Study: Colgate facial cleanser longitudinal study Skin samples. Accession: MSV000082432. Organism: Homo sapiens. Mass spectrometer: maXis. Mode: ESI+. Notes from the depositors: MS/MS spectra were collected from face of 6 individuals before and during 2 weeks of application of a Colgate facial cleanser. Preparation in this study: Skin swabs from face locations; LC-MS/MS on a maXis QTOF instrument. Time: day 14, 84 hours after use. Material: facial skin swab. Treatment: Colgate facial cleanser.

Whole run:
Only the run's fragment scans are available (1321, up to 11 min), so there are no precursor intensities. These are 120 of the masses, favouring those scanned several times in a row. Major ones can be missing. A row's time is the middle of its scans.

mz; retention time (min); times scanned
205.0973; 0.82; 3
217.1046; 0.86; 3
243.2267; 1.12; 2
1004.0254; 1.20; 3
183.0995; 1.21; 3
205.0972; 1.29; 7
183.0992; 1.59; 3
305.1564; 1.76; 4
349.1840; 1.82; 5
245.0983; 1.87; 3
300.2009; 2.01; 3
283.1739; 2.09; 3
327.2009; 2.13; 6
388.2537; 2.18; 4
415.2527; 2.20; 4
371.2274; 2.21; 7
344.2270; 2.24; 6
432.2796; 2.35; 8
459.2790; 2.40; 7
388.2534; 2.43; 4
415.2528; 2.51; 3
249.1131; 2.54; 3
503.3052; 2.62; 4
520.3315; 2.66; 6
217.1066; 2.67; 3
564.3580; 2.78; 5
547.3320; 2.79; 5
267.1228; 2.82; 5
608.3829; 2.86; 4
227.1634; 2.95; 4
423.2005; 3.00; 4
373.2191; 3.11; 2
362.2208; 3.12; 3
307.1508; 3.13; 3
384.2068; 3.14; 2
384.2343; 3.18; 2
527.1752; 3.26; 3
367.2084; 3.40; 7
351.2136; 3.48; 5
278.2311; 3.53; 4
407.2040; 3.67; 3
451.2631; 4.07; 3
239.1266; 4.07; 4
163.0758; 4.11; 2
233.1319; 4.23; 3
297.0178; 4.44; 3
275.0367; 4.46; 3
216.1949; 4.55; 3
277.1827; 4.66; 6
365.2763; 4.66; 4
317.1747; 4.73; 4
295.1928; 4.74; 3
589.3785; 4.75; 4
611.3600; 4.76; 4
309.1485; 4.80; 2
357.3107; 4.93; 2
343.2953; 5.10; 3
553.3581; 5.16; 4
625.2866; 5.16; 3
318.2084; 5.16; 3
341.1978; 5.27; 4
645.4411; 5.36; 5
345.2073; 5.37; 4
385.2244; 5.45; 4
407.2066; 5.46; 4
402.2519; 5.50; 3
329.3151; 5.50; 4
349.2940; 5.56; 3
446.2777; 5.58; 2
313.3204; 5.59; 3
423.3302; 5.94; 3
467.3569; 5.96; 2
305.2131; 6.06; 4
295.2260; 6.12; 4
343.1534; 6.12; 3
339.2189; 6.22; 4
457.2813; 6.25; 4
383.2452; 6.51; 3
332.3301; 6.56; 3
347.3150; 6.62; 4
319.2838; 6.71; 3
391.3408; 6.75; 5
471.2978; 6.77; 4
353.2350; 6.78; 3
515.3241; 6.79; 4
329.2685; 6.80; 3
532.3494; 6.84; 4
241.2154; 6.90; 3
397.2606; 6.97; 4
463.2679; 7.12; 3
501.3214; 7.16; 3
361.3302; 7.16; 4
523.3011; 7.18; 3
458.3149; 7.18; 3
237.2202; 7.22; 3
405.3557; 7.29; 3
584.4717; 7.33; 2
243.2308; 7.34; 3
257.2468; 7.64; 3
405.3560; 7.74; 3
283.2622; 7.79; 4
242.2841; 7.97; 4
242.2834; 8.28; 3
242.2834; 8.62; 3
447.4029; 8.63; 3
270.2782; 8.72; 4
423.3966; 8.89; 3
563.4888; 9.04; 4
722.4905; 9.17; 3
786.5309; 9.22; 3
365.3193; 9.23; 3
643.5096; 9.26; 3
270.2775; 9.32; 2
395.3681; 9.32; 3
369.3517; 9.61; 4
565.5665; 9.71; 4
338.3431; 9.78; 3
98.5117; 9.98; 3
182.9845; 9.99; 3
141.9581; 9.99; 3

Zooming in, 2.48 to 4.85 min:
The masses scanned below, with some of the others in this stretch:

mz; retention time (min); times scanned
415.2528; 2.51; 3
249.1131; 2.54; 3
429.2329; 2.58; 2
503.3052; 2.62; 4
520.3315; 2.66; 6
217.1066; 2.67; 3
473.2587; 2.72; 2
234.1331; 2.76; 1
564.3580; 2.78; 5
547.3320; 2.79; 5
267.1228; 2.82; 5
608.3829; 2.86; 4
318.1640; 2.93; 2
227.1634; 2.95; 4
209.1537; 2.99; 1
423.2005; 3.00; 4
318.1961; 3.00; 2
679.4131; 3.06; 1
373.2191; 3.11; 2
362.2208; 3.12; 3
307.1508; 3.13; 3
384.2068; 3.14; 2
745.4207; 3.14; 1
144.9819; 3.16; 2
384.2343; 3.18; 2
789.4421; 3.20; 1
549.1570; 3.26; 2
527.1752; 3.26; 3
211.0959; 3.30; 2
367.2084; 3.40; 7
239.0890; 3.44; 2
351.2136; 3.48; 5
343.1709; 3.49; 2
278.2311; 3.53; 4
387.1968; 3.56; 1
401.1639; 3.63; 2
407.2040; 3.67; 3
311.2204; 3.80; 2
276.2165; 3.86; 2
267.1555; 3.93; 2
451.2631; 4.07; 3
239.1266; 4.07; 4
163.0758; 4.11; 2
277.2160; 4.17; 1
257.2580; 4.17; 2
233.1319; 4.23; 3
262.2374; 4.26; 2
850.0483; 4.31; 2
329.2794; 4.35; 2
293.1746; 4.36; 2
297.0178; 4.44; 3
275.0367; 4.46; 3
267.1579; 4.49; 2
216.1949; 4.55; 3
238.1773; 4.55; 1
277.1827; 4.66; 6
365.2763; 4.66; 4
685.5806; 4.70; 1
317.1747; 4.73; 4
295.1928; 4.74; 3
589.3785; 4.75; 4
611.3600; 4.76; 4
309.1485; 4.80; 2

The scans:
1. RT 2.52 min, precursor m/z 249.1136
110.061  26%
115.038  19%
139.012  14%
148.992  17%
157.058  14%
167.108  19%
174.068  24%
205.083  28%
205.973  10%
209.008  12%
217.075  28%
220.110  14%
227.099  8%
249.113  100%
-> Tentative composition C14H17O4+. A better scan would help confirm this.

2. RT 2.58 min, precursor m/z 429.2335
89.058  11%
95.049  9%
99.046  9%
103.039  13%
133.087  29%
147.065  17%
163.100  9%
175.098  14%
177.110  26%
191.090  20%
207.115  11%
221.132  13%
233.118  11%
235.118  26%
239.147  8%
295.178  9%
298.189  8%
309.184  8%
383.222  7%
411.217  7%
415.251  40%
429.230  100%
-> Tentative composition C18H37O11+.

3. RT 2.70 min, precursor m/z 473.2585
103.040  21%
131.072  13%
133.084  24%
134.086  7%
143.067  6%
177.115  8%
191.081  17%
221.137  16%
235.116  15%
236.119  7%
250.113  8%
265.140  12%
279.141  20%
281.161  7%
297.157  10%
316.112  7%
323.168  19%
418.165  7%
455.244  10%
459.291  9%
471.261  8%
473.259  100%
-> Tentative composition C20H41O12+.

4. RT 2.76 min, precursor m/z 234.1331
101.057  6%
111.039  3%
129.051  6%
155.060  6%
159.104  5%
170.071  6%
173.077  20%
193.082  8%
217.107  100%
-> Tentatively Lactone G (AA-DEG), O=C1CCCCC(=O)OCCOCCO1 or a related isomer (C10H16O5, [M+NH4]+). A better scan would help confirm this.
Peak formulas, by exact mass:
217.107 C10H17O5+ (NH3 lost)
Ranked candidates for C10H16O5 [M+NH4]+:
44% Lactone G (AA-DEG), O=C1CCCCC(=O)OCCOCCO1
3% 6-O-ethenyl 1-O-(2-hydroxyethyl) hexanedioate, C=COC(=O)CCCCC(=O)OCCO
3% 6-(2-ethenoxyethoxy)-6-oxohexanoic acid, C=COCCOC(=O)CCCCC(=O)O
50% other

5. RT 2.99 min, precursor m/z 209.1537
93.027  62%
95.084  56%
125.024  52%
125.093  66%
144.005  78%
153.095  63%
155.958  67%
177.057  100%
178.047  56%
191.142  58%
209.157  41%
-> Tentative composition C13H21O2+. Much of the strong signal is not assigned to this ion.

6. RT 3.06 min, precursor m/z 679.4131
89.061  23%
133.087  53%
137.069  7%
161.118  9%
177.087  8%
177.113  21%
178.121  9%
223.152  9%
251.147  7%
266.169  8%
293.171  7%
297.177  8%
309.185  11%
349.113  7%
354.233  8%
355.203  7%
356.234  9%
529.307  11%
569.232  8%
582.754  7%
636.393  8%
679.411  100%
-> Tentative composition C30H63O16+. A better scan would help confirm this.

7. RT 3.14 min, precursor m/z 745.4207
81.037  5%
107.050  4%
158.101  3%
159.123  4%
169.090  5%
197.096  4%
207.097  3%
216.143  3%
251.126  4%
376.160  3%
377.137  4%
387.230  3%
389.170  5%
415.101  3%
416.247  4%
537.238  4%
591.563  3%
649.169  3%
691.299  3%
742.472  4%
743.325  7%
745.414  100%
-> Tentative composition C32H66NaO17+. Another ion of the same compound would help confirm this.

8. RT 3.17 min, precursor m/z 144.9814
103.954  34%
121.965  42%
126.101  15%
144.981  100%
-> Tentative composition C2H7ClO3P+.

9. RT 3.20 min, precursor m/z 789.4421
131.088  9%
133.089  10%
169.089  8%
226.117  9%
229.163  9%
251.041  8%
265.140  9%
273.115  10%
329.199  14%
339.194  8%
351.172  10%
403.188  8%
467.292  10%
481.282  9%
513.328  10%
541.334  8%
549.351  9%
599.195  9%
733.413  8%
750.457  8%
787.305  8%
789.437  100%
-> Tentative composition C34H70NaO18+. Another ion of the same compound would help confirm this.

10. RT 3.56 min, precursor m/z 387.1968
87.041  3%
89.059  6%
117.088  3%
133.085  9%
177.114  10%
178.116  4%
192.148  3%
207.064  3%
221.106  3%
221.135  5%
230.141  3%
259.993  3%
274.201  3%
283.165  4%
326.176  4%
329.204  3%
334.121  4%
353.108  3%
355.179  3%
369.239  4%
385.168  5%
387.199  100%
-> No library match. No formula scored well. Low-mass fragments fit 89.059 C4H9O2+. Commonly read as 89.059 (polyethylene glycol unit), though other structures fit.

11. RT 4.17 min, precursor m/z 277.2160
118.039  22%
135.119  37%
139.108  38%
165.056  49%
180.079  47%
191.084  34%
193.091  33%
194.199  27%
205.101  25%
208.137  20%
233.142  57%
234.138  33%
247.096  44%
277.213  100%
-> Tentative composition C18H29O2+. A better scan would help confirm this. Much of the strong signal is not assigned to this ion.

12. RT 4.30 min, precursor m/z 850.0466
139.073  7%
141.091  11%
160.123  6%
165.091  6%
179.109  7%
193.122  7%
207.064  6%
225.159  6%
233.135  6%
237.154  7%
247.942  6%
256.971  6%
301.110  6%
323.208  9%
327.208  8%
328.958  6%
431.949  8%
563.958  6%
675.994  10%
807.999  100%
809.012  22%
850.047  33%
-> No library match. No formula scored well. Losses from the precursor: C3H6 to 807.999. Low-mass fragments fit 141.091 C8H13O2+.

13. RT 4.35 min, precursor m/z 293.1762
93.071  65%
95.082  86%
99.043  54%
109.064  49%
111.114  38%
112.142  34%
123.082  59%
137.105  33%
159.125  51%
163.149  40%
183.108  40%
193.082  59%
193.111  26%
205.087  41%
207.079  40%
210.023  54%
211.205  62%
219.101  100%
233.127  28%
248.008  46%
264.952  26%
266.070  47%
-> Tentative composition C17H25O4+. A better scan would help confirm this.

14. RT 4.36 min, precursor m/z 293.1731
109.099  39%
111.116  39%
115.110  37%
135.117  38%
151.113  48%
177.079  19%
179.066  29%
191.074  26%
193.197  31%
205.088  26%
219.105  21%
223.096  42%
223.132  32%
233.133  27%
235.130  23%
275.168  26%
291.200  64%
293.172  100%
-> Tentative composition C17H25O4+.

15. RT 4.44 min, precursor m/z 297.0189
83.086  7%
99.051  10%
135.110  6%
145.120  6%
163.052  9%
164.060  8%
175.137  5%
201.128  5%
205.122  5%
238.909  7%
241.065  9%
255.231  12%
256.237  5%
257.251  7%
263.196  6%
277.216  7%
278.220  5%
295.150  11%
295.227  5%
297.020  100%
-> Tentative composition C9H17Cl2NaO3P+. Another ion of the same compound would help confirm this.

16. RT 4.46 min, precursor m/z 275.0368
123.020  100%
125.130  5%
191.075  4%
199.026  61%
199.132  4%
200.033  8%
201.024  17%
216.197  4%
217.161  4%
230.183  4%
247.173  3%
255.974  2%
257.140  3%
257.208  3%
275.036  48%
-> [M+H]+ of C9H17Cl2O3P; best candidate, uncertain: C=C(C)P(=O)(OC(C)CCl)OC(C)CCl. A better scan would help confirm this.
Ranked candidates for C9H17Cl2O3P [M+H]+:
54% C=C(C)P(=O)(OC(C)CCl)OC(C)CCl
46% other

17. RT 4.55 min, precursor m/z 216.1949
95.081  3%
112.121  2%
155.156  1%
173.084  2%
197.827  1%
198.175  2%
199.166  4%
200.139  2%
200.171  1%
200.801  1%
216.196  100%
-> Tentative composition C12H26NO2+.

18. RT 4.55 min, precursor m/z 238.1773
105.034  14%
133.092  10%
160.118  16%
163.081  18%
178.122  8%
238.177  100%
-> Ion formula C12H25NNaO2+; adduct and structure open. Another ion of the same compound would help confirm this.

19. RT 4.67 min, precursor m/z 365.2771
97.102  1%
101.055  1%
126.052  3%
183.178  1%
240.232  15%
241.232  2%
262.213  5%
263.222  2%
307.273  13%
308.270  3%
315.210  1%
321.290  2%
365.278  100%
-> [M+Na]+ of C19H38N2O3: Lauramidopropyl betaine, CCCCCCCCCCCC(=O)NCCC[N+](C)(C)CC(=O)[O-], or an isomer much like it.
Peak formulas, by exact mass:
365.278 C19H38N2NaO3+ precursor
321.290 C18H38N2NaO+ (CO2 lost)
262.213 C15H29NNaO+
240.232 C15H30NO+
126.052 C4H9NNaO2+
97.102 C7H13+

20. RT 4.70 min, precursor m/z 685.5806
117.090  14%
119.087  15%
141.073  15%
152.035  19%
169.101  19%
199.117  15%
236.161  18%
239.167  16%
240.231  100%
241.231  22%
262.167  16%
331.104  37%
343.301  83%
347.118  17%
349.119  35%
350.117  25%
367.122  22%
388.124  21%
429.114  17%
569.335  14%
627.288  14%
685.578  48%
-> Comes out with scan 19, and together they fit one molecule, C19H38N2O3, as [M+Na]+ there and [2M+H]+ here. That would make the ion C38H77N4O6+.

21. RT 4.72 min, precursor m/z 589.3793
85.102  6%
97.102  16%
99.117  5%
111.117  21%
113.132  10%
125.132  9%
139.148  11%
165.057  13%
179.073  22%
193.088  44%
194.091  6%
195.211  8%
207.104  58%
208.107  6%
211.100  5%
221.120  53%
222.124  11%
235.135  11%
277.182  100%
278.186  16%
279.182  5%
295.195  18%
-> Ion formula C28H61O8S2+; adduct and structure open.
Peak formulas, by exact mass:
295.195 C14H31O4S+
277.182 C14H29O3S+
235.135 C11H23O3S+
221.120 C10H21O3S+
211.100 C8H19O4S+
207.104 C9H19O3S+
195.211 C14H27+
193.088 C8H17O3S+
179.073 C7H15O3S+
165.057 C6H13O3S+
139.148 C10H19+
125.132 C9H17+
113.132 C8H17+
111.117 C8H15+
99.117 C7H15+
97.102 C7H13+
85.102 C6H13+

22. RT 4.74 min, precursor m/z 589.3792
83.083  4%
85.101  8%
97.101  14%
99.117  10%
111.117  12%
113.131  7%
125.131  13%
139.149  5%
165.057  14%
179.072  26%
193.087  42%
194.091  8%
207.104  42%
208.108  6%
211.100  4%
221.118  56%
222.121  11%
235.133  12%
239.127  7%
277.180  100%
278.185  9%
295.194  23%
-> Ion formula C28H61O8S2+; adduct and structure open.
Peak formulas, by exact mass:
295.194 C14H31O4S+
277.180 C17H25O3+
239.127 C13H19O4+
235.133 C14H19O3+
221.118 C13H17O3+
211.100 C8H19O4S+
207.104 C9H19O3S+
165.057 C6H13O3S+
139.149 C10H19+
125.131 C9H17+
111.117 C8H15+
99.117 C7H15+
97.101 C7H13+
85.101 C6H13+

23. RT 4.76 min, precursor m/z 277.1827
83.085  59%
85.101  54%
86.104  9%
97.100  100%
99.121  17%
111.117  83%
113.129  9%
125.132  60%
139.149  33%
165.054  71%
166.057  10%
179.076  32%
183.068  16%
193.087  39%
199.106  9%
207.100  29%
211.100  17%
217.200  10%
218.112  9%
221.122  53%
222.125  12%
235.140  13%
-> Ion formula C14H29O3S+; adduct and structure open.
Peak formulas, by exact mass:
221.122 C10H21O3S+ (C4H8 lost)
193.087 C8H17O3S+ (C6H12 lost)
139.149 C10H19+
125.132 C9H17+
111.117 C8H15+
97.100 C7H13+
85.101 C6H13+
83.085 C6H11+

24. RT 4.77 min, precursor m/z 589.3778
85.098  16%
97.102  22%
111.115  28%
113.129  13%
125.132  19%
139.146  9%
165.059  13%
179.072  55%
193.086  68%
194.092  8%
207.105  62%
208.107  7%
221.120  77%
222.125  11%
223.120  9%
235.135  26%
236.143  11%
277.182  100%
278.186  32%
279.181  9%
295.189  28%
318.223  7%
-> Ion formula C28H61O8S2+; adduct and structure open.
Peak formulas, by exact mass:
295.189 C17H27O4+
277.182 C14H29O3S+
235.135 C11H23O3S+
223.120 C10H23OS2+
221.120 C10H21O3S+
207.105 C9H19O3S+
193.086 C11H13O3+
179.072 C7H15O3S+
165.059 C6H13O3S+
125.132 C9H17+
97.102 C7H13+

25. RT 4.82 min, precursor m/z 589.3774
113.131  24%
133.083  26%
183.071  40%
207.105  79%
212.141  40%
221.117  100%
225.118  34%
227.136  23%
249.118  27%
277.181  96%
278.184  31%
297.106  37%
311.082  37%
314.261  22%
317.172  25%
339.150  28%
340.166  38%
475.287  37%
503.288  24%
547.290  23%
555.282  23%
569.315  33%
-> Ion formula C28H61O8S2+; adduct and structure open. A better scan would help confirm this.

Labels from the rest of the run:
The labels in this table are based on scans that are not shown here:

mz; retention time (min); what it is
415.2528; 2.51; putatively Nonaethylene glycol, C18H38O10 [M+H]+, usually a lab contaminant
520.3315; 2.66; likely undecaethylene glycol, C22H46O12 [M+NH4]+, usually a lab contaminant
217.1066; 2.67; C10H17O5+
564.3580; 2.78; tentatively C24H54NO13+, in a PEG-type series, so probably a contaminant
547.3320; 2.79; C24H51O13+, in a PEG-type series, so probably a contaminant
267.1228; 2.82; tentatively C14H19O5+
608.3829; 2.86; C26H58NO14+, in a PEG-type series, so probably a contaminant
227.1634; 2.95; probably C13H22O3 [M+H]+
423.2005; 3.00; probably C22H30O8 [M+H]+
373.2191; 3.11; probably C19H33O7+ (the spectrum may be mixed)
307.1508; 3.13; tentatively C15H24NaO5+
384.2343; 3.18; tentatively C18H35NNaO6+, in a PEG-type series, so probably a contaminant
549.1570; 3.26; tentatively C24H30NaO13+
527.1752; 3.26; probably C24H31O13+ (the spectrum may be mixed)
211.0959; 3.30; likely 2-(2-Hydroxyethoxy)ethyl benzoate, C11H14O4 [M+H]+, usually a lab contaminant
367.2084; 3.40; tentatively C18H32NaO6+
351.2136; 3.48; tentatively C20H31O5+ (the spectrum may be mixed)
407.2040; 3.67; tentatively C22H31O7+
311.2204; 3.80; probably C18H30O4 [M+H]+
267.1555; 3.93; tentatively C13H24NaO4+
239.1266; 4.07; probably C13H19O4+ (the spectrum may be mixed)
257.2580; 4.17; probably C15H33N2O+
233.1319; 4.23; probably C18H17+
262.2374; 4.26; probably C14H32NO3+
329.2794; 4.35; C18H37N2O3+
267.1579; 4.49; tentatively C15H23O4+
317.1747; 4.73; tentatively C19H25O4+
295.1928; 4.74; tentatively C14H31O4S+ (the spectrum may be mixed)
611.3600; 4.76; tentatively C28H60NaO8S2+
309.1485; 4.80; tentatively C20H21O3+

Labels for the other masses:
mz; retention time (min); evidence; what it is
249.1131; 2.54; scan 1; tentatively C14H17O4+
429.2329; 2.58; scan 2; tentatively C18H37O11+
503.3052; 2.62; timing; probably [M+H]+ of the molecule that gives 520.3315 (likely undecaethylene glycol), usually a lab contaminant
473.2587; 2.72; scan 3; tentatively C20H41O12+
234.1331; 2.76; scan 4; tentatively Lactone G (AA-DEG) or an isomer, C10H16O5 [M+NH4]+, usually a lab contaminant
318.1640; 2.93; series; likely a PEG-type polymer or detergent, in a series 44.026 Da apart in neutral mass
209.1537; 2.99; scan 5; tentatively C13H21O2+ (the spectrum may be mixed)
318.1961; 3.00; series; likely a PEG-type polymer or detergent, in a series 44.026 Da apart in neutral mass
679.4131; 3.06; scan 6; tentatively C30H63O16+, in a PEG-type series, so probably a contaminant
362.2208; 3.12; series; likely a PEG-type polymer or detergent, in a series 44.026 Da apart in neutral mass
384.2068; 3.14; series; likely a PEG-type polymer or detergent, in a series 44.026 Da apart in neutral mass
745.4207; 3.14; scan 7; tentatively C32H66NaO17+
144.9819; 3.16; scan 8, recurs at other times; tentatively C2H7ClO3P+ (perhaps background, or a peak's tail)
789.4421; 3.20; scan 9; tentatively C34H70NaO18+
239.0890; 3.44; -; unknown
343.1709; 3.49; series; likely a PEG-type polymer or detergent, in a series 44.026 Da apart in neutral mass
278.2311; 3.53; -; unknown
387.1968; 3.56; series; likely a PEG-type polymer or detergent, in a series 44.026 Da apart in neutral mass
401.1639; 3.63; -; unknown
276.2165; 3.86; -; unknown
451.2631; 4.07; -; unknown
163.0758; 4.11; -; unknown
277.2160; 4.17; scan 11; tentatively C18H29O2+ (the spectrum may be mixed)
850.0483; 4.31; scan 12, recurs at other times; unknown (perhaps background, or a peak's tail)
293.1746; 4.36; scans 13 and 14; tentatively C17H25O4+
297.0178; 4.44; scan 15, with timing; probably [M+Na]+ of the molecule that gives 275.0367 (tentatively C=C(C)P(=O)(OC(C)CCl)OC(C)CCl)
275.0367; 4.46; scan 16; tentatively C=C(C)P(=O)(OC(C)CCl)OC(C)CCl, C9H17Cl2O3P [M+H]+
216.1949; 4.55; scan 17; tentatively C12H26NO2+
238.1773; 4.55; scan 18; probably C12H25NNaO2+
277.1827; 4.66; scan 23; C14H29O3S+
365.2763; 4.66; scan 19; Lauramidopropyl betaine or an isomer, C19H38N2O3 [M+Na]+, usually a lab contaminant
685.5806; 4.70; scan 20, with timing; probably [2M+H]+ of the molecule that gives 365.2763 (Lauramidopropyl betaine or an isomer), usually a lab contaminant
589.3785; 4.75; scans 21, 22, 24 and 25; C28H61O8S2+

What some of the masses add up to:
- At 2.66 min, 2 masses probably come from one molecule, likely undecaethylene glycol (C22H46O12), usually a lab contaminant: 520.3315 [M+NH4]+ and 503.3052 [M+H]+.
- At 4.46 min, 2 masses probably come from one molecule, tentatively C=C(C)P(=O)(OC(C)CCl)OC(C)CCl (C9H17Cl2O3P): 275.0367 [M+H]+ and 297.0178 [M+Na]+.
- At 4.66 min, 2 masses probably come from one molecule, Lauramidopropyl betaine or an isomer (C19H38N2O3), usually a lab contaminant: 365.2763 [M+Na]+ and 685.5806 [2M+H]+.